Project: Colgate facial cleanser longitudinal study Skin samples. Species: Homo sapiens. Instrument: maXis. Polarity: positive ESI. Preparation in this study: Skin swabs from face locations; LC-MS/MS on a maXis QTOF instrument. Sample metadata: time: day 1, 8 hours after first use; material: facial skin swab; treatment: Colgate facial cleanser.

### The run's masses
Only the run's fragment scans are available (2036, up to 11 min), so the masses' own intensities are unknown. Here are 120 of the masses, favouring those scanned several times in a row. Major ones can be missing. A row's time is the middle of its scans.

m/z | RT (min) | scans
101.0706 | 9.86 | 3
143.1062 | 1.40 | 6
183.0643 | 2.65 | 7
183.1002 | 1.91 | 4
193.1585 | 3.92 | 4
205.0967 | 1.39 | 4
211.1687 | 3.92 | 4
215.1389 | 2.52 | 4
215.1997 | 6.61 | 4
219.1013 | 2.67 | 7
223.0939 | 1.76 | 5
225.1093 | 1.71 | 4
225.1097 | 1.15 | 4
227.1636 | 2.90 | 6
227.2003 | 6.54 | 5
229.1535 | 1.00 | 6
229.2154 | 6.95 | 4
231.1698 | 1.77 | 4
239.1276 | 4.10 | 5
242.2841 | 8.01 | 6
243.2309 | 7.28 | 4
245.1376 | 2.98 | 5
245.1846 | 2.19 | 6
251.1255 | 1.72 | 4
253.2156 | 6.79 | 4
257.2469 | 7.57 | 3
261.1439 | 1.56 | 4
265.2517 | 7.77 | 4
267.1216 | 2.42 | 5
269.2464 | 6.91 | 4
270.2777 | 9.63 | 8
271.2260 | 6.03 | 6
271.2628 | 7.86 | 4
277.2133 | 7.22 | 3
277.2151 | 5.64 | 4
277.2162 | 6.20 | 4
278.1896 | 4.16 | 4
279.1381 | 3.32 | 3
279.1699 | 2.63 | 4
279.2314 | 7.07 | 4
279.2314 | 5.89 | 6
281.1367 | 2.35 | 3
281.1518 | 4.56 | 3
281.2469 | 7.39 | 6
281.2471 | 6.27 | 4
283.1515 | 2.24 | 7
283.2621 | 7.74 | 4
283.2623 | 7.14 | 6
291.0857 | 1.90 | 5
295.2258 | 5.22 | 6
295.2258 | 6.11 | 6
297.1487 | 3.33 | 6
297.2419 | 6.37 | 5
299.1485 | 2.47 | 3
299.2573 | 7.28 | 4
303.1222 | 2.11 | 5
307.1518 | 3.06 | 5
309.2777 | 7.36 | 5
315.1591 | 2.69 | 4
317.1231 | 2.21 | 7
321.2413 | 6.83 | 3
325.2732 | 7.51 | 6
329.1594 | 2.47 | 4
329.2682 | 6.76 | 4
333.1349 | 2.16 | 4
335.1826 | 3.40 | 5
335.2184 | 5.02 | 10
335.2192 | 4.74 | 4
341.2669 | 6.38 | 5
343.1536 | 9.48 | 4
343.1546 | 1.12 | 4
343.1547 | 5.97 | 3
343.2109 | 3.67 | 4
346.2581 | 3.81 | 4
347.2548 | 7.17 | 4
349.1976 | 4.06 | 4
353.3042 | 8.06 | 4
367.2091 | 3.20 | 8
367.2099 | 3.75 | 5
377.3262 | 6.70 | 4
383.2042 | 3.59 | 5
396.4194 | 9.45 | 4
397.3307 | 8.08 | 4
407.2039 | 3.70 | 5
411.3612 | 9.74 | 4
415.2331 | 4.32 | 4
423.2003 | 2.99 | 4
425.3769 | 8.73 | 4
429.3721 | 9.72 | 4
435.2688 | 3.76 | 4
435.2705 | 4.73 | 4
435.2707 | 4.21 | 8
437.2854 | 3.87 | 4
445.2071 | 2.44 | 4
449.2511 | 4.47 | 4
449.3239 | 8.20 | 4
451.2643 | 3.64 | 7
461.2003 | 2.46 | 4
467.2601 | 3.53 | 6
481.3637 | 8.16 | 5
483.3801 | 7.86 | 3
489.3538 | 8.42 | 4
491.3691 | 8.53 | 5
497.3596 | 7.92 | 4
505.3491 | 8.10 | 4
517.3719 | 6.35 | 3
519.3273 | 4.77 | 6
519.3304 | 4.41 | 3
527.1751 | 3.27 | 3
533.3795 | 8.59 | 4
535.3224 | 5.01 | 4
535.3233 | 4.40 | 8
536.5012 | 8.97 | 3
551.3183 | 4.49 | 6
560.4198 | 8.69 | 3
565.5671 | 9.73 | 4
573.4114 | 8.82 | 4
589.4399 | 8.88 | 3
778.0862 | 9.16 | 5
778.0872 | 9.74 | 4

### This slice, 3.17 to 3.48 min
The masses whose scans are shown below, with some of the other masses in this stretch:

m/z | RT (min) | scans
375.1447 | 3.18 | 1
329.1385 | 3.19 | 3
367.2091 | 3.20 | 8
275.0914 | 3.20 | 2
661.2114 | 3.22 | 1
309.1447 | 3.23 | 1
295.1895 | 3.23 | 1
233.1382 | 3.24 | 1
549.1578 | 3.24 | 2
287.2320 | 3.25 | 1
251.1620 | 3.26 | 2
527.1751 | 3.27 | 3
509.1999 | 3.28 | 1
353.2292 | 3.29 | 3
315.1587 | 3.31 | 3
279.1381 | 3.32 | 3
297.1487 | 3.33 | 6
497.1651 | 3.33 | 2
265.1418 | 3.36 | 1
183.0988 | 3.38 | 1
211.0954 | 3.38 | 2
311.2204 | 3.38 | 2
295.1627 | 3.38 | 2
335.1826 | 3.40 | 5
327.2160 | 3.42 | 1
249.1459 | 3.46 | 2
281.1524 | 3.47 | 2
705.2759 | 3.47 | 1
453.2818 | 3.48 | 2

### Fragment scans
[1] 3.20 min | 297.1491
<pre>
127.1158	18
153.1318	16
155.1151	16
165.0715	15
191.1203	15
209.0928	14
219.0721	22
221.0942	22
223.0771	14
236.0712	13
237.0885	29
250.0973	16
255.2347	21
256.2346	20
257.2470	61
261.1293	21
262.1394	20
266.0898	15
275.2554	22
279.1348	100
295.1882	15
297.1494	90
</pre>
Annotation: The ion is C19H21O3+. This scan alone may not settle the call. Much of the strong signal is not assigned to this ion.

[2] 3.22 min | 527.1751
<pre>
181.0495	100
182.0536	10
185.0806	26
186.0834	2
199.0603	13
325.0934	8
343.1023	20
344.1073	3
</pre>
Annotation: [M+H]+ of C24H30O13; a weak lead is COc1cc(C(=O)OCC2OC(Oc3cc(OC)c(OC)c(OC)c3)C(O)C(O)C2O)cc(OC)c1O or something close to it. Confidence 0.53. Likely class: Tannins.
Peak assignments:
- 343.1023: C15H19O9+
- 325.0934: C15H17O8+
- 199.0603: C9H11O5+
- 185.0806: C9H13O4+
- 181.0495: C9H9O4+
Possible structures for C24H30O13 [M+H]+ (probability):
- COc1cc(C(=O)OCC2OC(Oc3cc(OC)c(OC)c(OC)c3)C(O)C(O)C2O)cc(OC)c1O, p=0.12
- COc1cc(OC)c(OC2OC(COC(=O)c3cc(OC)c(O)c(OC)c3)C(O)C(O)C2O)c(OC)c1 (in silico), p=0.04
- something else, p=0.84

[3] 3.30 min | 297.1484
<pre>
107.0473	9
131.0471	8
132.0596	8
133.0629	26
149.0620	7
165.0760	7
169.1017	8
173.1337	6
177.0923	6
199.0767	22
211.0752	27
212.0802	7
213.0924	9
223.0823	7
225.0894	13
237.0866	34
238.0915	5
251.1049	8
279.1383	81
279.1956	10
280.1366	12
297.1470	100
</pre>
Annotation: The ion is C19H21O3+. This scan alone may not settle the call. Confidence 0.97.
Peak assignments:
- 297.1470: C19H21O3+ precursor
- 279.1383: C19H19O2+ (H2O lost)
- 251.1049: C17H15O2+ (C2H6O lost)
- 225.0894: C15H13O2+ (C4H8O lost)
- 213.0924: C14H13O2+ (C5H8O lost)
- 211.0752: C14H11O2+ (C5H10O lost)
- 199.0767: C13H11O2+ (C6H10O lost)
- 169.1017: C13H13+

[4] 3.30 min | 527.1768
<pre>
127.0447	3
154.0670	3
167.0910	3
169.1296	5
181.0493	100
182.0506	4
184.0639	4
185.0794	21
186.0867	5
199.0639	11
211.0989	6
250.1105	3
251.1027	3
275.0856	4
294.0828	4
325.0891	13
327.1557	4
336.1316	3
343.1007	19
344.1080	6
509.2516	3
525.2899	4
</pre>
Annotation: [M+H]+ of C24H30O13; a weak lead is COc1cc(C(=O)OCC2OC(Oc3cc(OC)c(OC)c(OC)c3)C(O)C(O)C2O)cc(OC)c1O or something close to it. Confidence 0.52. Likely class: Tannins.
Peak assignments:
- 343.1007: C15H19O9+
- 325.0891: C15H17O8+
- 185.0794: C9H13O4+
- 181.0493: C9H9O4+
Possible structures for C24H30O13 [M+H]+ (probability):
- COc1cc(C(=O)OCC2OC(Oc3cc(OC)c(OC)c(OC)c3)C(O)C(O)C2O)cc(OC)c1O, p=0.12
- COc1cc(OC)c(OC2OC(COC(=O)c3cc(OC)c(O)c(OC)c3)C(O)C(O)C2O)c(OC)c1 (in silico), p=0.04
- something else, p=0.84

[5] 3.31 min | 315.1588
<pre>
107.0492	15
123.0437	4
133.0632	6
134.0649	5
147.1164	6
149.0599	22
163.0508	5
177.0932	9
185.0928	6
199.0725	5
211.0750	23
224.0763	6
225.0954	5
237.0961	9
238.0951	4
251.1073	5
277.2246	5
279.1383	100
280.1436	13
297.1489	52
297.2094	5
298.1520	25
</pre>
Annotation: Likely formula C19H22O4 ([M+H]+, ion C19H23O4+). Confidence 0.84.
Peak assignments:
- 297.1489: C19H21O3+ (H2O lost)
- 279.1383: C19H19O2+ (2 H2O lost)
- 251.1073: C17H15O2+
- 211.0750: C14H11O2+
- 149.0599: C9H9O2+
- 147.1164: C11H15+
- 123.0437: C7H7O2+
- 107.0492: C7H7O+

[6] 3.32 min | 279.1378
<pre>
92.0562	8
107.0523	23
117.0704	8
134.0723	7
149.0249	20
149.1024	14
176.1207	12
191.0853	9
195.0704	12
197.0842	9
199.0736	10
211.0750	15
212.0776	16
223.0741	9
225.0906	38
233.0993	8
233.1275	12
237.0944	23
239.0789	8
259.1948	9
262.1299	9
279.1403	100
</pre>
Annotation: Neutral losses: C4H8 to 223.0741, C5H8 to 211.0750. By mass alone: 117.0704 C9H9+.

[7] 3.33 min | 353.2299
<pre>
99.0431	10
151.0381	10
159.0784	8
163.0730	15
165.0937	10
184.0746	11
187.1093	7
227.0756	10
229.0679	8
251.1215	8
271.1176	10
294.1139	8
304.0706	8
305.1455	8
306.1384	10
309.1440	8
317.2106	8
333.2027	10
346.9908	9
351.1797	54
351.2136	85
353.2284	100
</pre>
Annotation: Tentative composition C20H33O5+. This scan alone may not settle the call.

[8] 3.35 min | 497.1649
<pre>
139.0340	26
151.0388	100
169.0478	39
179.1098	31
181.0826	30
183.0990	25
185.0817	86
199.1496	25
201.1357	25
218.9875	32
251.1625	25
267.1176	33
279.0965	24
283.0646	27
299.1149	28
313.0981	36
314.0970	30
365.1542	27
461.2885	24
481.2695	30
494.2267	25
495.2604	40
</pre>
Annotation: The ion is C23H29O12+. This scan alone may not settle the call. Much of the strong signal is not assigned to this ion.

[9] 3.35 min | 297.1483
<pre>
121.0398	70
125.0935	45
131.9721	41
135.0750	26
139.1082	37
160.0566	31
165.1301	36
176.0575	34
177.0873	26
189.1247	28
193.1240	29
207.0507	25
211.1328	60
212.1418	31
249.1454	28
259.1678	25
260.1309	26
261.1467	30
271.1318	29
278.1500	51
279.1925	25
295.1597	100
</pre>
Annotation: Appears at about the same time as scan 5, and together they fit one molecule, C19H22O4, as [M+H]+ there and [M+H-H2O]+ here. So this ion is probably C19H21O3+.

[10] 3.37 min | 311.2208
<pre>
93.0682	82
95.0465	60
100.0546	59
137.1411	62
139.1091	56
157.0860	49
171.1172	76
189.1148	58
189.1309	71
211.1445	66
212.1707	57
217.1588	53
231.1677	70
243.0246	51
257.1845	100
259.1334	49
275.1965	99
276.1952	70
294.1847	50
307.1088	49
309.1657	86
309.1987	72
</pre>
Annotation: Tentative composition C18H31O4+. Much of the strong signal is not assigned to this ion.

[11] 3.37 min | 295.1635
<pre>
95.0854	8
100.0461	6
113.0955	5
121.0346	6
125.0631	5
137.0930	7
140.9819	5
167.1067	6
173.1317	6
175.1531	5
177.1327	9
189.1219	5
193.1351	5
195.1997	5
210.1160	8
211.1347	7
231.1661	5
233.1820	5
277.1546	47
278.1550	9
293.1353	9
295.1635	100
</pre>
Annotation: Likely formula C15H22N2O4 ([M+H]+, ion C15H23N2O4+). This scan alone may not settle the call. Confidence 0.78.
Peak assignments:
- 295.1635: C15H23N2O4+ precursor
- 277.1546: C15H21N2O3+ (H2O lost)
- 189.1219: C8H17N2O3+
- 173.1317: C13H17+
- 167.1067: C10H15O2+
- 137.0930: C4H13N2O3+
- 113.0955: C7H13O+
- 95.0854: C7H11+

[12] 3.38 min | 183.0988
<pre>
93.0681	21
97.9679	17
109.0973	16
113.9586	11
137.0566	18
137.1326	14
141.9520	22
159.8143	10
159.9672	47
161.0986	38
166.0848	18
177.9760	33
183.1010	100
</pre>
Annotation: Reads as inorganic or metal-containing ion. This scan alone may not settle the call. Confidence 0.70.

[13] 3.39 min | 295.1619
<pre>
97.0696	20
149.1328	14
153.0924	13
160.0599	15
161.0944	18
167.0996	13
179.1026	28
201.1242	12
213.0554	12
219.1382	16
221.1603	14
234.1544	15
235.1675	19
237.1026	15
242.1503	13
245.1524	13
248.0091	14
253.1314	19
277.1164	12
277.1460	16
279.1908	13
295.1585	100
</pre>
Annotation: Neutral losses: C2H2O3 to 221.1603.

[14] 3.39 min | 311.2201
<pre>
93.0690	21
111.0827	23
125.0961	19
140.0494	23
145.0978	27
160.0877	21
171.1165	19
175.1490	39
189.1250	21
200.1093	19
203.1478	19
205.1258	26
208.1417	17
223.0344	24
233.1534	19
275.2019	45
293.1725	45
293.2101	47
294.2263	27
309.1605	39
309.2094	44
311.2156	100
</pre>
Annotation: Neutral losses: H2O to 293.2101.

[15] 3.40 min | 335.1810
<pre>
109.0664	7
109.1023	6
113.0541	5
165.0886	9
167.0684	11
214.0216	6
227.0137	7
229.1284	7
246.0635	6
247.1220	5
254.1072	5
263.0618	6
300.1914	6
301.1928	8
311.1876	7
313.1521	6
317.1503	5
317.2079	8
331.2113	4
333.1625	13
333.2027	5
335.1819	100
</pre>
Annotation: Neutral losses: H2S to 301.1928. By mass alone: 109.1023 C8H13+.

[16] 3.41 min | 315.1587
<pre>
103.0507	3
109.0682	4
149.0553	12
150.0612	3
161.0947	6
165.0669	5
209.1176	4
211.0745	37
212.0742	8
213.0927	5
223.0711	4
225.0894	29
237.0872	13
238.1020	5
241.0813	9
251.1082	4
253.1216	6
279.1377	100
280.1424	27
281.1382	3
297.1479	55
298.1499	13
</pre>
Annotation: [M+H]+ of C19H22O4; a weak lead is Oc1ccc2cc1Oc1ccc(cc1)CCC(O)CC(O)CC2 or something close to it. Confidence 0.51.
Peak assignments:
- 297.1479: C19H21O3+ (H2O lost)
- 279.1377: C19H19O2+ (2 H2O lost)
- 253.1216: C17H17O2+ (C2H6O2 lost)
- 251.1082: C17H15O2+
- 225.0894: C15H13O2+ (C4H10O2 lost)
- 211.0745: C14H11O2+
- 161.0947: C11H13O+
Possible structures for C19H22O4 [M+H]+ (probability):
- Oc1ccc2cc1Oc1ccc(cc1)CCC(O)CC(O)CC2, p=0.27
- Oc1ccc2cc1Oc1ccc(cc1)CCCCC(O)C(O)C2 (in silico), p=0.04
- Oc1ccc2cc1Oc1ccc(cc1)C(O)CCCC(O)CC2, p=0.04
- Oc1ccc2cc1Oc1ccc(cc1)C(O)CC(O)CCCC2, p=0.03
- something else, p=0.62

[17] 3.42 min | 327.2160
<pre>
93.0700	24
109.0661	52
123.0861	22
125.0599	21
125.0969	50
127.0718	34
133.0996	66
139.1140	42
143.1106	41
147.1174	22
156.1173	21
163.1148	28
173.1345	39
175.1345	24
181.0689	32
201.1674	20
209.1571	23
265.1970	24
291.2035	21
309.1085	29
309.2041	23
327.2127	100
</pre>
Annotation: Neutral losses: H2O to 309.2041. By mass alone: 147.1174 C11H15+, 125.0969 C8H13O+, 93.0700 C7H9+.

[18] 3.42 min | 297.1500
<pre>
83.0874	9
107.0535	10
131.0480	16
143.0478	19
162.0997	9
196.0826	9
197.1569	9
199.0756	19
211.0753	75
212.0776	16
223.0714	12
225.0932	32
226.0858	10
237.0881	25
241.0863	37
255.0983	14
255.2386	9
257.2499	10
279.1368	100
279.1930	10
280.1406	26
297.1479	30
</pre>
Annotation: Elutes with scan 16, and together they fit one molecule, C19H22O4, as [M+H]+ there and [M+H-H2O]+ here. That would make the ion C19H21O3+.
Peak assignments:
- 297.1479: C19H21O3+ precursor
- 279.1368: C19H19O2+ (H2O lost)
- 241.0863: C15H13O3+ (C4H8 lost)
- 211.0753: C14H11O2+ (C5H10O lost)
- 199.0756: C13H11O2+ (C6H10O lost)
- 143.0478: C10H7O+
- 131.0480: C9H7O+

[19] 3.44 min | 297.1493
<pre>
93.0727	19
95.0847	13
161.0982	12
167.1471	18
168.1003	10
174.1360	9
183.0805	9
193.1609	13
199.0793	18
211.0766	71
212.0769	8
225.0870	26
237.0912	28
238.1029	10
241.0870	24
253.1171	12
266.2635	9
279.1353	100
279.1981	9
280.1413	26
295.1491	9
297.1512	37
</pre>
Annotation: Comes out with scan 16, and the two masses fit one molecule, C19H22O4, as [M+H]+ there and [M+H-H2O]+ here. That would make the ion C19H21O3+.
Peak assignments:
- 279.1353: C19H19O2+ (H2O lost)
- 241.0870: C15H13O3+ (C4H8 lost)
- 237.0912: C16H13O2+ (C3H8O lost)
- 211.0766: C14H11O2+ (C5H10O lost)
- 183.0805: C13H11O+
- 95.0847: C7H11+

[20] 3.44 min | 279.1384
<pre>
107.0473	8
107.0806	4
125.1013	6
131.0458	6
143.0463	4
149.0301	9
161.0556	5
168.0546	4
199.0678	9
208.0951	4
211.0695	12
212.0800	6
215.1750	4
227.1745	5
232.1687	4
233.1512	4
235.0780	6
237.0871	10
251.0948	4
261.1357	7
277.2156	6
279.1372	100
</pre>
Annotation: Tentative composition C19H19O2+. This scan alone may not settle the call.

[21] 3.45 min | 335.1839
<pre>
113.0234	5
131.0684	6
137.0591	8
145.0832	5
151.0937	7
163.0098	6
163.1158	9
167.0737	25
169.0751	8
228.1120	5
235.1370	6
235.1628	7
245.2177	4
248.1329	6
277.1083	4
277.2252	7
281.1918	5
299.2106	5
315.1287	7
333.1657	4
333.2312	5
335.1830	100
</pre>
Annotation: Tentative composition C19H27O5+. Another ion of the same compound would help confirm this.

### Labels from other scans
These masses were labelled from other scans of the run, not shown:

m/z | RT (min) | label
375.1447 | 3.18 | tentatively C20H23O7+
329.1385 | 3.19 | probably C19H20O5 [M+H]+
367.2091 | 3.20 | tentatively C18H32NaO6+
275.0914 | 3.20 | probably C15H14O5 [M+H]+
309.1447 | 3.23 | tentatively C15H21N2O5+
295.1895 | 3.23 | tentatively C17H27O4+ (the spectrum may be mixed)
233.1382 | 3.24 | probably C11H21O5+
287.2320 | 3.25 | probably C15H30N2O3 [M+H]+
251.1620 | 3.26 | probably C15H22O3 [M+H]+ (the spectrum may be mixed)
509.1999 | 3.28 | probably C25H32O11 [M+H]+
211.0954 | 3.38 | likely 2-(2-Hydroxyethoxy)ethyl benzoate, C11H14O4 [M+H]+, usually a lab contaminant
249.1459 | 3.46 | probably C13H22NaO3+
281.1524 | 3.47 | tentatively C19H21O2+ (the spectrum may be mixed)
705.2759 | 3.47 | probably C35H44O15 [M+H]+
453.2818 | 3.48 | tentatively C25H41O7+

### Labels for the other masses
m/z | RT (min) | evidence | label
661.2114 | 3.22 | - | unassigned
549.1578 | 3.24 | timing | probably [M+Na]+ of the molecule that gives 527.1751 (C24H30O13)
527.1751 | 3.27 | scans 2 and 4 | tentatively COc1cc(C(=O)OCC2OC(Oc3cc(OC)c(OC)c(OC)c3)C(O)C(O)C2O)cc(OC)c1O or an isomer, C24H30O13 [M+H]+
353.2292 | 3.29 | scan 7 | tentatively C20H33O5+
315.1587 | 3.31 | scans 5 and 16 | tentatively Oc1ccc2cc1Oc1ccc(cc1)CCC(O)CC(O)CC2 or an isomer, C19H22O4 [M+H]+
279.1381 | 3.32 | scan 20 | tentatively C19H19O2+
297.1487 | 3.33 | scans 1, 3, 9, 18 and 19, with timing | probably [M+H-H2O]+ of the molecule that gives 315.1587 (tentatively Oc1ccc2cc1Oc1ccc(cc1)CCC(O)CC(O)CC2 or an isomer)
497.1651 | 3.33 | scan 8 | probably C23H29O12+ (the spectrum may be mixed)
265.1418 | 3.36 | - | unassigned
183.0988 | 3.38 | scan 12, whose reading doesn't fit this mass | unassigned
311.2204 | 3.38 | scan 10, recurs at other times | tentatively C18H31O4+ (the spectrum may be mixed) (perhaps background, or a peak's tail)
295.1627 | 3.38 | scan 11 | probably C15H22N2O4 [M+H]+
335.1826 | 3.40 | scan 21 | tentatively C19H27O5+
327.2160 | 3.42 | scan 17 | unassigned

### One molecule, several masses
- At 3.27 min, 2 masses probably come from one molecule, tentatively COc1cc(C(=O)OCC2OC(Oc3cc(OC)c(OC)c(OC)c3)C(O)C(O)C2O)cc(OC)c1O or an isomer (C24H30O13): 527.1751 [M+H]+ and 549.1578 [M+Na]+.
- At 3.31 min, 2 masses probably come from one molecule, tentatively Oc1ccc2cc1Oc1ccc(cc1)CCC(O)CC(O)CC2 or an isomer (C19H22O4): 315.1587 [M+H]+ and 297.1487 [M+H-H2O]+.